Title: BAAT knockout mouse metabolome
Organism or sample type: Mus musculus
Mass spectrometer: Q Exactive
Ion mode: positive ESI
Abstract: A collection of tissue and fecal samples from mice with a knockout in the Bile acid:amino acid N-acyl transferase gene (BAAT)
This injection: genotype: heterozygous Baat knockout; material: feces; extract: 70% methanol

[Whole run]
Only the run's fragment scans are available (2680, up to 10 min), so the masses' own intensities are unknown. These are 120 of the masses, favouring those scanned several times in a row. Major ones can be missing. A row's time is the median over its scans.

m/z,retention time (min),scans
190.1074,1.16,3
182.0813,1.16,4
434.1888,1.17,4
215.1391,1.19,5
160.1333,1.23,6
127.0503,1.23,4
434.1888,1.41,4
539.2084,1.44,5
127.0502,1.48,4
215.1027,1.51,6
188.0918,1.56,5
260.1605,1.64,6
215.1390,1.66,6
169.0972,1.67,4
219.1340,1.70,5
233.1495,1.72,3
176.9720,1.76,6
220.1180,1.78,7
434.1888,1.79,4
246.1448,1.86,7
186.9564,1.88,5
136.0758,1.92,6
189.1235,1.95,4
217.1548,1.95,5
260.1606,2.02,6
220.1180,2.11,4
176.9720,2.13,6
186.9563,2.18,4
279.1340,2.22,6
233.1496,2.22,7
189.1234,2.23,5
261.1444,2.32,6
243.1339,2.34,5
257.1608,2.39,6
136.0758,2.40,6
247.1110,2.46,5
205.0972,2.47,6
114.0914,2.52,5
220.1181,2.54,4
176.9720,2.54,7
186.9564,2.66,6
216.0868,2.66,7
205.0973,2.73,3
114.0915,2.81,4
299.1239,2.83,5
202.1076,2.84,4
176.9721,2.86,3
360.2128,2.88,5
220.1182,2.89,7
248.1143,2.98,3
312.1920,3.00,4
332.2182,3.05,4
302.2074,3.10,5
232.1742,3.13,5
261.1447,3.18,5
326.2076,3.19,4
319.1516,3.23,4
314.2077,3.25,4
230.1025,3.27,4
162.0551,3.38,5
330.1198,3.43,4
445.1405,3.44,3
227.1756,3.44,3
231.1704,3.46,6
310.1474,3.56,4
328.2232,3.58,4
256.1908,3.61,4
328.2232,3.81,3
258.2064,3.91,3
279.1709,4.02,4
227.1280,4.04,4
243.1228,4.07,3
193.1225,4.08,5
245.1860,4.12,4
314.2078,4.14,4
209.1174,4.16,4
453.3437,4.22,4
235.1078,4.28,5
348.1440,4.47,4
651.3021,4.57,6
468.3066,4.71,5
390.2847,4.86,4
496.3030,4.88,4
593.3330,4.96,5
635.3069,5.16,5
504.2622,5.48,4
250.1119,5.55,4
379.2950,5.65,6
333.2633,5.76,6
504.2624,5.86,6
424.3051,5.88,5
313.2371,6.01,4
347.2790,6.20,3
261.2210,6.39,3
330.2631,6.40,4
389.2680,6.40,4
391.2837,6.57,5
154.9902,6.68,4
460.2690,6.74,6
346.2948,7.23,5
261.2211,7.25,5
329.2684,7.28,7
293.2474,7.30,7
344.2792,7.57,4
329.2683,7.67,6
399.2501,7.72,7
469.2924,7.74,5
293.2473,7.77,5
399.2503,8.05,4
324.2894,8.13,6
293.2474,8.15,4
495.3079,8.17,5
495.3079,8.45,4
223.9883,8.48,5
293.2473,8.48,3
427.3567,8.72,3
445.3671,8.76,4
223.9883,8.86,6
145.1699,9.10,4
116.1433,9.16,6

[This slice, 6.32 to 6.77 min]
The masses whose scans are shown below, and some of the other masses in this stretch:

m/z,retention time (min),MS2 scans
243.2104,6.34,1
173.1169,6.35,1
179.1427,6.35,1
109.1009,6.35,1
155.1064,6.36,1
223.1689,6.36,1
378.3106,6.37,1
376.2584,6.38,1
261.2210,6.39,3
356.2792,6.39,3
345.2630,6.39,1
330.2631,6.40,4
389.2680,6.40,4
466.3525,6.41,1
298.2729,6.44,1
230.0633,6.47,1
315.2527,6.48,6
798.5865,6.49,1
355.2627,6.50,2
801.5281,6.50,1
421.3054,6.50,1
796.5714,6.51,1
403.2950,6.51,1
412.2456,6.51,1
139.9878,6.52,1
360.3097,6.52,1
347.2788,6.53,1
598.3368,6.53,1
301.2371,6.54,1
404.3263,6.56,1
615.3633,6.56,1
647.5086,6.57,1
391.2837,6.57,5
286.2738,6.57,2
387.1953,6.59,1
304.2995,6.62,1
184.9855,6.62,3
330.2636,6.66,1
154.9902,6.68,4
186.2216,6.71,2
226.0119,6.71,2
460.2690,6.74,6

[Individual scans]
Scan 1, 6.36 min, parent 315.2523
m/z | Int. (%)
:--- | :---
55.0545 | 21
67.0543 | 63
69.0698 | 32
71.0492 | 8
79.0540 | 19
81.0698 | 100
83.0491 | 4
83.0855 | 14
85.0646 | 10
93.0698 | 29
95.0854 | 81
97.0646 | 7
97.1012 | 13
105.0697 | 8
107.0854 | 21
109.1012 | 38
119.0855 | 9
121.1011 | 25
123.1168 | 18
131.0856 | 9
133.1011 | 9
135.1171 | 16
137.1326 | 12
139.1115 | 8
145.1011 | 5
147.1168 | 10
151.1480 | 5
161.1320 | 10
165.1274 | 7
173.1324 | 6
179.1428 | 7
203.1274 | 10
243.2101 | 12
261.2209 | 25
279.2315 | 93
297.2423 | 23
A weak lead: FA 18:1;O2, C18H34O4, [M+H]+. Estimated probability 0.55.
Fragment ions: 55.0545: C4H7+; 67.0543: C5H7+; 69.0698: C5H9+; 71.0492: C4H7O+; 79.0540: C6H7+; 81.0698: C6H9+; 83.0491: C5H7O+; 83.0855: C6H11+; 85.0646: C5H9O+; 93.0698: C7H9+; 95.0854: C7H11+; 97.0646: C6H9O+; 97.1012: C7H13+; 105.0697: C8H9+; 107.0854: C8H11+; 109.1012: C8H13+; 119.0855: C9H11+; 121.1011: C9H13+; 123.1168: C9H15+ loss of C9H20O4; 131.0856: C10H11+; 133.1011: C10H13+; 135.1171: C10H15+; 137.1326: C10H17+ loss of C8H18O4; 139.1115: C9H15O+ loss of C9H20O3; 145.1011: C11H13+; 147.1168: C11H15+; 151.1480: C11H19+ loss of C7H16O4; 161.1320: C12H17+; 165.1274: C11H17O+; 173.1324: C13H17+; 203.1274: C10H19O4+ loss of C8H16; 243.2101: C18H27+; 261.2209: C18H29O+ loss of 3 H2O; 279.2315: C18H31O2+ loss of 2 H2O; 297.2423: C18H33O3+ loss of H2O

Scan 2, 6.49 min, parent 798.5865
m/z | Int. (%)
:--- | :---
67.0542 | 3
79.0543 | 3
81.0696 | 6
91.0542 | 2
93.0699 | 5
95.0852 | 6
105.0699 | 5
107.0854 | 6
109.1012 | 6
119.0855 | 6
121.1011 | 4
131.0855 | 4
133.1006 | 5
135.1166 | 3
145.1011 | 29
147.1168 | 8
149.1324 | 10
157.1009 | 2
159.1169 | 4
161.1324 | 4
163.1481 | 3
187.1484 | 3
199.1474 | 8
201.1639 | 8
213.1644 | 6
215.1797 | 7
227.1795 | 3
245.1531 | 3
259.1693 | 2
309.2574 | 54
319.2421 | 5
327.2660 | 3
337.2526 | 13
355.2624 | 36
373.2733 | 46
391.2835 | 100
[2M+NH4]+ of C24H38O4; probably 12-Ketolithocholic acid, CC(CCC(=O)O)C1CCC2C3CCC4CC(O)CCC4(C)C3CC(=O)C12C or a near isomer. Estimated probability 0.78. Class: Steroids and steroid derivatives. This ion alone may not settle the call.
Fragment ions: 81.0696: C6H9+; 93.0699: C7H9+; 95.0852: C7H11+; 105.0699: C8H9+; 107.0854: C8H11+; 109.1012: C8H13+; 119.0855: C9H11+; 133.1006: C10H13+; 145.1011: C11H13+; 147.1168: C11H15+; 149.1324: C11H17+; 159.1169: C12H15+; 199.1474: C15H19+; 201.1639: C15H21+; 213.1644: C16H21+; 215.1797: C16H23+; 309.2574: C23H33+; 319.2421: C24H31+; 337.2526: C24H33O+; 355.2624: C24H35O2+; 373.2733: C24H37O3+; 391.2835: C24H39O4+

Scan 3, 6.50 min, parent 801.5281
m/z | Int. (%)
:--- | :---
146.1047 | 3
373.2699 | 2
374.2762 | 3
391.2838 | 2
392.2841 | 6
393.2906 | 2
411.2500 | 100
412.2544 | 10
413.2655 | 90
Ion formula probably C48H74NaO8+. This ion alone may not settle the call. Estimated probability 0.71.
Fragment ions: 411.2500: C24H36NaO4+; 413.2655: C24H38NaO4+

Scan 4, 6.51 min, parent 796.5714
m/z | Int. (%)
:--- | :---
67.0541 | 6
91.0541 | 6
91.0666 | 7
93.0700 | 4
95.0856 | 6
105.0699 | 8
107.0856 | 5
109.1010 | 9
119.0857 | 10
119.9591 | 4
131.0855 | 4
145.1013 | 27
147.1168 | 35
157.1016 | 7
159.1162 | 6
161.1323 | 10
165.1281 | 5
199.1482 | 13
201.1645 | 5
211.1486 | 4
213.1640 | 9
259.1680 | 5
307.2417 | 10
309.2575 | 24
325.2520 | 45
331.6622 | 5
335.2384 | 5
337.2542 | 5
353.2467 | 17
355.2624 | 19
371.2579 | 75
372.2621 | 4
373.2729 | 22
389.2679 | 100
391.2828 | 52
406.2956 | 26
Ion formula probably C48H78NO8+. Estimated probability 0.72.
Fragment ions: 67.0541: C5H7+; 91.0541: C7H7+; 93.0700: C7H9+; 95.0856: C7H11+; 105.0699: C8H9+; 107.0856: C8H11+; 109.1010: C8H13+; 119.0857: C9H11+; 131.0855: C10H11+; 145.1013: C11H13+; 147.1168: C11H15+; 157.1016: C12H13+; 159.1162: C12H15+; 161.1323: C12H17+; 165.1281: C11H17O+; 199.1482: C15H19+; 201.1645: C15H21+; 211.1486: C16H19+; 213.1640: C16H21+; 307.2417: C23H31+; 309.2575: C23H33+; 325.2520: C23H33O+; 353.2467: C24H33O2+; 355.2624: C24H35O2+; 371.2579: C24H35O3+; 373.2729: C24H37O3+; 389.2679: C24H37O4+; 391.2828: C24H39O4+; 406.2956: C24H40NO4+

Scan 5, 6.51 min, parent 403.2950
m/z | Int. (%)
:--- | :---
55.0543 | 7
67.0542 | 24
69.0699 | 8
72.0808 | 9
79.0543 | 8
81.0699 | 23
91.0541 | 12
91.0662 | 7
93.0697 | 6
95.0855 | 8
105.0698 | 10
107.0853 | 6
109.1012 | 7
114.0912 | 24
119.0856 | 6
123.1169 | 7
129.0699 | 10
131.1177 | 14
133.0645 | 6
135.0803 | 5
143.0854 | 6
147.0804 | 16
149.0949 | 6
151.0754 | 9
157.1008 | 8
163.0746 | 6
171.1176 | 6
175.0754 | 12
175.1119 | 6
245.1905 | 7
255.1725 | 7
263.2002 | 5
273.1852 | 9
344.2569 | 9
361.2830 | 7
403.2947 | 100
Ion formula probably C24H39N2O3+. Estimated probability 0.52.
Fragment ions: 55.0543: C4H7+; 67.0542: C5H7+; 69.0699: C5H9+; 72.0808: C4H10N+; 79.0543: C6H7+; 81.0699: C6H9+; 91.0541: C7H7+; 93.0697: C7H9+; 95.0855: C7H11+; 105.0698: C8H9+; 107.0853: C8H11+; 109.1012: C8H13+; 114.0912: C6H12NO+; 119.0856: C9H11+; 123.1169: C9H15+; 129.0699: C10H9+; 131.1177: C6H15N2O+; 133.0645: C9H9O+; 135.0803: C9H11O+; 143.0854: C11H11+; 147.0804: C10H11O+; 151.0754: C9H11O2+; 157.1008: C12H13+; 163.0746: C10H11O2+; 171.1176: C13H15+; 175.0754: C11H11O2+; 175.1119: C12H15O+; 245.1905: C17H25O+ loss of C7H14N2O2; 263.2002: C17H27O2+ loss of C7H12N2O; 273.1852: C18H25O2+ loss of C6H14N2O; 403.2947: C24H39N2O3+ precursor

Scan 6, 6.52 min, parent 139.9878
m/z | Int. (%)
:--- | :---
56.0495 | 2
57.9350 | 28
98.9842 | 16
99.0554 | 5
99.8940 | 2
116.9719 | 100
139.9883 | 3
Likely inorganic or metal-containing ion. This scan alone may not settle the call. Estimated probability 0.78.

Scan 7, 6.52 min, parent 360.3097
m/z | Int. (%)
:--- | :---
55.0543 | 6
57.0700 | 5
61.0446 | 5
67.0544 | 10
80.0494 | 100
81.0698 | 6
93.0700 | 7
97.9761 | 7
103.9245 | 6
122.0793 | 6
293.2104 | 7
Ion formula probably C20H42NO4+. This scan alone may not settle the call. Estimated probability 0.57.
Fragment ions: 55.0543: C4H7+; 57.0700: C4H9+; 67.0544: C5H7+; 81.0698: C6H9+; 93.0700: C7H9+

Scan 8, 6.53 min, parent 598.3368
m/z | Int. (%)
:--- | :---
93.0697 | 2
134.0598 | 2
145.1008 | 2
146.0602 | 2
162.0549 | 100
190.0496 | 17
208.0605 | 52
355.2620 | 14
Formula candidates: C34H48NO8+, score 0.81. Assuming C34H48NO8+: fragment formulas: 355.2620 C24H35O2+, 208.0605 C10H10NO4+, 190.0496 C10H8NO3+, 162.0549 C9H8NO2+. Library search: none.

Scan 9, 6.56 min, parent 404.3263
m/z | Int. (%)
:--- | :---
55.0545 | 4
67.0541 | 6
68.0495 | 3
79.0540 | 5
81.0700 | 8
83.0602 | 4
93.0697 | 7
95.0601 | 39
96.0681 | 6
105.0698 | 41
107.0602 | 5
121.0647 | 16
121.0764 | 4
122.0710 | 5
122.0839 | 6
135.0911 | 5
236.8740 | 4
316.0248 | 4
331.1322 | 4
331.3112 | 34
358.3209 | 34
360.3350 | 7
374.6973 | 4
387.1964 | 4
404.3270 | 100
Ion formula probably C24H42N3O2+. Estimated probability 0.76.
Fragment ions: 55.0545: C4H7+; 67.0541: C5H7+; 68.0495: C4H6N+; 79.0540: C6H7+; 81.0700: C6H9+; 83.0602: C4H7N2+; 93.0697: C7H9+; 95.0601: C5H7N2+; 105.0698: C8H9+; 107.0602: C6H7N2+; 121.0647: C8H9O+; 121.0764: C7H9N2+; 122.0839: C7H10N2+•; 135.0911: C8H11N2+; 331.3112: C22H39N2+ loss of C2H3NO2; 358.3209: C23H40N3+ loss of CH2O2; 404.3270: C24H42N3O2+ precursor

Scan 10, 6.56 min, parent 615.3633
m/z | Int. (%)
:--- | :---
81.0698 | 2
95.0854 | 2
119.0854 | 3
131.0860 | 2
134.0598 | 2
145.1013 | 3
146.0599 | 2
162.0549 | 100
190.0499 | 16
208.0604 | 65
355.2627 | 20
Ion formula probably C34H51N2O8+. Estimated probability 0.65. Class: Steroids and steroid derivatives.
Fragment ions: 162.0549: C9H8NO2+; 190.0499: C10H8NO3+; 208.0604: C10H10NO4+; 355.2627: C24H35O2+

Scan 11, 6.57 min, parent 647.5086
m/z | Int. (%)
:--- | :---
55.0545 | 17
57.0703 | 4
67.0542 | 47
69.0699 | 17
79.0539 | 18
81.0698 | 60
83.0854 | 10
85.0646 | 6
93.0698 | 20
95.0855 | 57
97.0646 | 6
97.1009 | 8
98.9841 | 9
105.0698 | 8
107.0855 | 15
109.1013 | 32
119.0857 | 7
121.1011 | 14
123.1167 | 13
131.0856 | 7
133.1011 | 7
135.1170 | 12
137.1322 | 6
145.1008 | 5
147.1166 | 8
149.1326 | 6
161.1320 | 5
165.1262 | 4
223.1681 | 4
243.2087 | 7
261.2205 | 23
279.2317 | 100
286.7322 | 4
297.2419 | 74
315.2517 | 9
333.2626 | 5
Ion formula probably C36H71O9+. This ion alone may not settle the call. Estimated probability 0.73.
Fragment ions: 55.0545: C4H7+; 57.0703: C4H9+; 67.0542: C5H7+; 69.0699: C5H9+; 79.0539: C6H7+; 81.0698: C6H9+; 83.0854: C6H11+; 85.0646: C5H9O+; 93.0698: C7H9+; 95.0855: C7H11+; 97.0646: C6H9O+; 97.1009: C7H13+; 105.0698: C8H9+; 107.0855: C8H11+; 109.1013: C8H13+; 119.0857: C9H11+; 121.1011: C9H13+; 123.1167: C9H15+; 131.0856: C10H11+; 133.1011: C10H13+; 135.1170: C10H15+; 137.1322: C10H17+; 145.1008: C11H13+; 147.1166: C11H15+; 149.1326: C11H17+; 161.1320: C12H17+; 261.2205: C18H29O+; 279.2317: C18H31O2+; 297.2419: C18H33O3+; 315.2517: C18H35O4+; 333.2626: C18H37O5+

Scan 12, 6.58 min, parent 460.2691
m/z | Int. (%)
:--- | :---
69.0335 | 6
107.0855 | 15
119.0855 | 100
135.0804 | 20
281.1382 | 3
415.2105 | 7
Ion formula probably C26H38NO6+. This scan alone may not settle the call. Estimated probability 0.71.
Fragment ions: 69.0335: C4H5O+; 107.0855: C8H11+; 119.0855: C9H11+; 135.0804: C9H11O+; 415.2105: C24H31O6+ loss of C2H7N

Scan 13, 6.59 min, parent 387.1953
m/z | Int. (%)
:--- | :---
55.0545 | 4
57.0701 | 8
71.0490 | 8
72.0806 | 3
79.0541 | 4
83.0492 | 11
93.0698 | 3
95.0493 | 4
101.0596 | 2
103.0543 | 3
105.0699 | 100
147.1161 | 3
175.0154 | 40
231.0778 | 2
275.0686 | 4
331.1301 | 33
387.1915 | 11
Fragments with one fitting formula: 105.0699 C8H9+, 83.0492 C5H7O+, 71.0490 C4H7O+, 57.0701 C4H9+. No formula scored well. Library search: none.

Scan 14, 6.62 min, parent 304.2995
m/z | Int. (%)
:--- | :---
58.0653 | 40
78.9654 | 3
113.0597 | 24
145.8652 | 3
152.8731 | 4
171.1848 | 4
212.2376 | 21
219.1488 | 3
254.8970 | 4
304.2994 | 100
The ion is C21H38N+. This scan alone may not settle the call. Estimated probability 0.98.
Fragment ions: 58.0653: C3H8N+; 212.2376: C14H30N+ loss of C7H8; 304.2994: C21H38N+ precursor

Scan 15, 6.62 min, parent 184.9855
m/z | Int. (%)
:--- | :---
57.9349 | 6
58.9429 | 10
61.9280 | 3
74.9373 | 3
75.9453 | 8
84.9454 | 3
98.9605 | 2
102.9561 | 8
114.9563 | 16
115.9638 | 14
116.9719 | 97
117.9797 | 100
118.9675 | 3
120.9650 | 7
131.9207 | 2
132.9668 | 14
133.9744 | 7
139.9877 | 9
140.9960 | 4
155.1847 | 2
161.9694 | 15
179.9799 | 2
Likely inorganic or metal-containing ion. Estimated probability 0.80.

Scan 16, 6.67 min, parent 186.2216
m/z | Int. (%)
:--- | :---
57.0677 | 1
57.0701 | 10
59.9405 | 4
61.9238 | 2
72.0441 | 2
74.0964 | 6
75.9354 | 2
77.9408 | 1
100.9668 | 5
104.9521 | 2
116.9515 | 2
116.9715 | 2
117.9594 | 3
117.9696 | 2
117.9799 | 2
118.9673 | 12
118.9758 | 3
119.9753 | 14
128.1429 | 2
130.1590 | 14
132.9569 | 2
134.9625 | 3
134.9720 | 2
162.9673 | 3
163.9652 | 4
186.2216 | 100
The ion is C12H28N+.

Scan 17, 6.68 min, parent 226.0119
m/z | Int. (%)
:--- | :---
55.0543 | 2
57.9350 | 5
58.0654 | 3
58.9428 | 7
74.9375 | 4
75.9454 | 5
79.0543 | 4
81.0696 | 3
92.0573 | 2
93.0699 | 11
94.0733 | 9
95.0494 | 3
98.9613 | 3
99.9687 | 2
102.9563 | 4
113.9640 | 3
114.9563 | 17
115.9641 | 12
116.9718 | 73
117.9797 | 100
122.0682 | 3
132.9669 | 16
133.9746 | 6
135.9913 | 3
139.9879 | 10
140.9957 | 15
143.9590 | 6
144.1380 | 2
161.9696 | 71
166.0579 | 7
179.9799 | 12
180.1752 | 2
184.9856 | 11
Likely inorganic or metal-containing ion. Estimated probability 0.80.

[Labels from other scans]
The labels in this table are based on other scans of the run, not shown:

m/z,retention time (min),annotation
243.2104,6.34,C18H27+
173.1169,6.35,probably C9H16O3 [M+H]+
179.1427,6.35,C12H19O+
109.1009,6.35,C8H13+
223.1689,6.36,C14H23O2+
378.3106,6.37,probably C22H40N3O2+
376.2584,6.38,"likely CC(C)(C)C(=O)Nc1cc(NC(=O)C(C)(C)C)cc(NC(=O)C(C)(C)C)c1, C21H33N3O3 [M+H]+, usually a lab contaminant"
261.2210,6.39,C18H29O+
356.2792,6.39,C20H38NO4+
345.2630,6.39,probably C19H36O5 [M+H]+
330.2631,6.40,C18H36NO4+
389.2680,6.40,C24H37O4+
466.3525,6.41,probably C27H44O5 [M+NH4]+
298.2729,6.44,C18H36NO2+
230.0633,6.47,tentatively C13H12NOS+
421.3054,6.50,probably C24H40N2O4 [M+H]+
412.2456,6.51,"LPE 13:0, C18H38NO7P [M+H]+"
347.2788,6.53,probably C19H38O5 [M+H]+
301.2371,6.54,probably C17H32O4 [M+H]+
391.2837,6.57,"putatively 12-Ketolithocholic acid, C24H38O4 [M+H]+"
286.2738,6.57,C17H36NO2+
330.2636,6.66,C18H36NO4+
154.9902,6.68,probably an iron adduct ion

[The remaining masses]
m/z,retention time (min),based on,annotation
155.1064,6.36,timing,probably [M+H-H2O]+ of the molecule that gives 173.1169 (C9H16O3)
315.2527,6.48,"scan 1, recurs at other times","tentatively FA 18:1;O2, C18H34O4 [M+H]+ (perhaps background, or a peak's tail)"
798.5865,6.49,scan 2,"likely 12-Ketolithocholic acid or an isomer, C24H38O4 [2M+NH4]+"
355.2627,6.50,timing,probably [M+H-2H2O]+ of the molecule that gives 391.2837 (putatively 12-Ketolithocholic acid)
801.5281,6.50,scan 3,tentatively C48H74NaO8+
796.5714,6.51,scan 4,tentatively C48H78NO8+
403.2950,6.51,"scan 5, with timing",probably [M+H-H2O]+ of the molecule that gives 421.3054 (C24H40N2O4)
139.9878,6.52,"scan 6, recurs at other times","probably an inorganic or metal-containing ion (perhaps background, or a peak's tail)"
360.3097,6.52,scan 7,tentatively C20H42NO4+
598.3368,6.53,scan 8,unknown
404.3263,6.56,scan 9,tentatively C24H42N3O2+
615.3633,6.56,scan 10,tentatively C34H51N2O8+
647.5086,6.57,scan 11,tentatively C36H71O9+
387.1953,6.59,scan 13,unknown
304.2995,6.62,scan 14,probably C21H38N+
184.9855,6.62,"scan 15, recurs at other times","probably an inorganic or metal-containing ion (perhaps background, or a peak's tail)"
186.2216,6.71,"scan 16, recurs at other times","probably C12H28N+ (perhaps background, or a peak's tail)"
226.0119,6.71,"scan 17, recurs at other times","probably an inorganic or metal-containing ion (perhaps background, or a peak's tail)"
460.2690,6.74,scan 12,tentatively C26H38NO6+

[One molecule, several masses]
- At 6.35 min, 2 masses probably come from one molecule, C9H16O3: 173.1169 [M+H]+ and 155.1064 [M+H-H2O]+.
- At 6.50 min, 2 masses probably come from one molecule, C24H40N2O4: 421.3054 [M+H]+ and 403.2950 [M+H-H2O]+.
- At 6.57 min, 2 masses probably come from one molecule, putatively 12-Ketolithocholic acid (C24H38O4): 391.2837 [M+H]+ and 355.2627 [M+H-2H2O]+.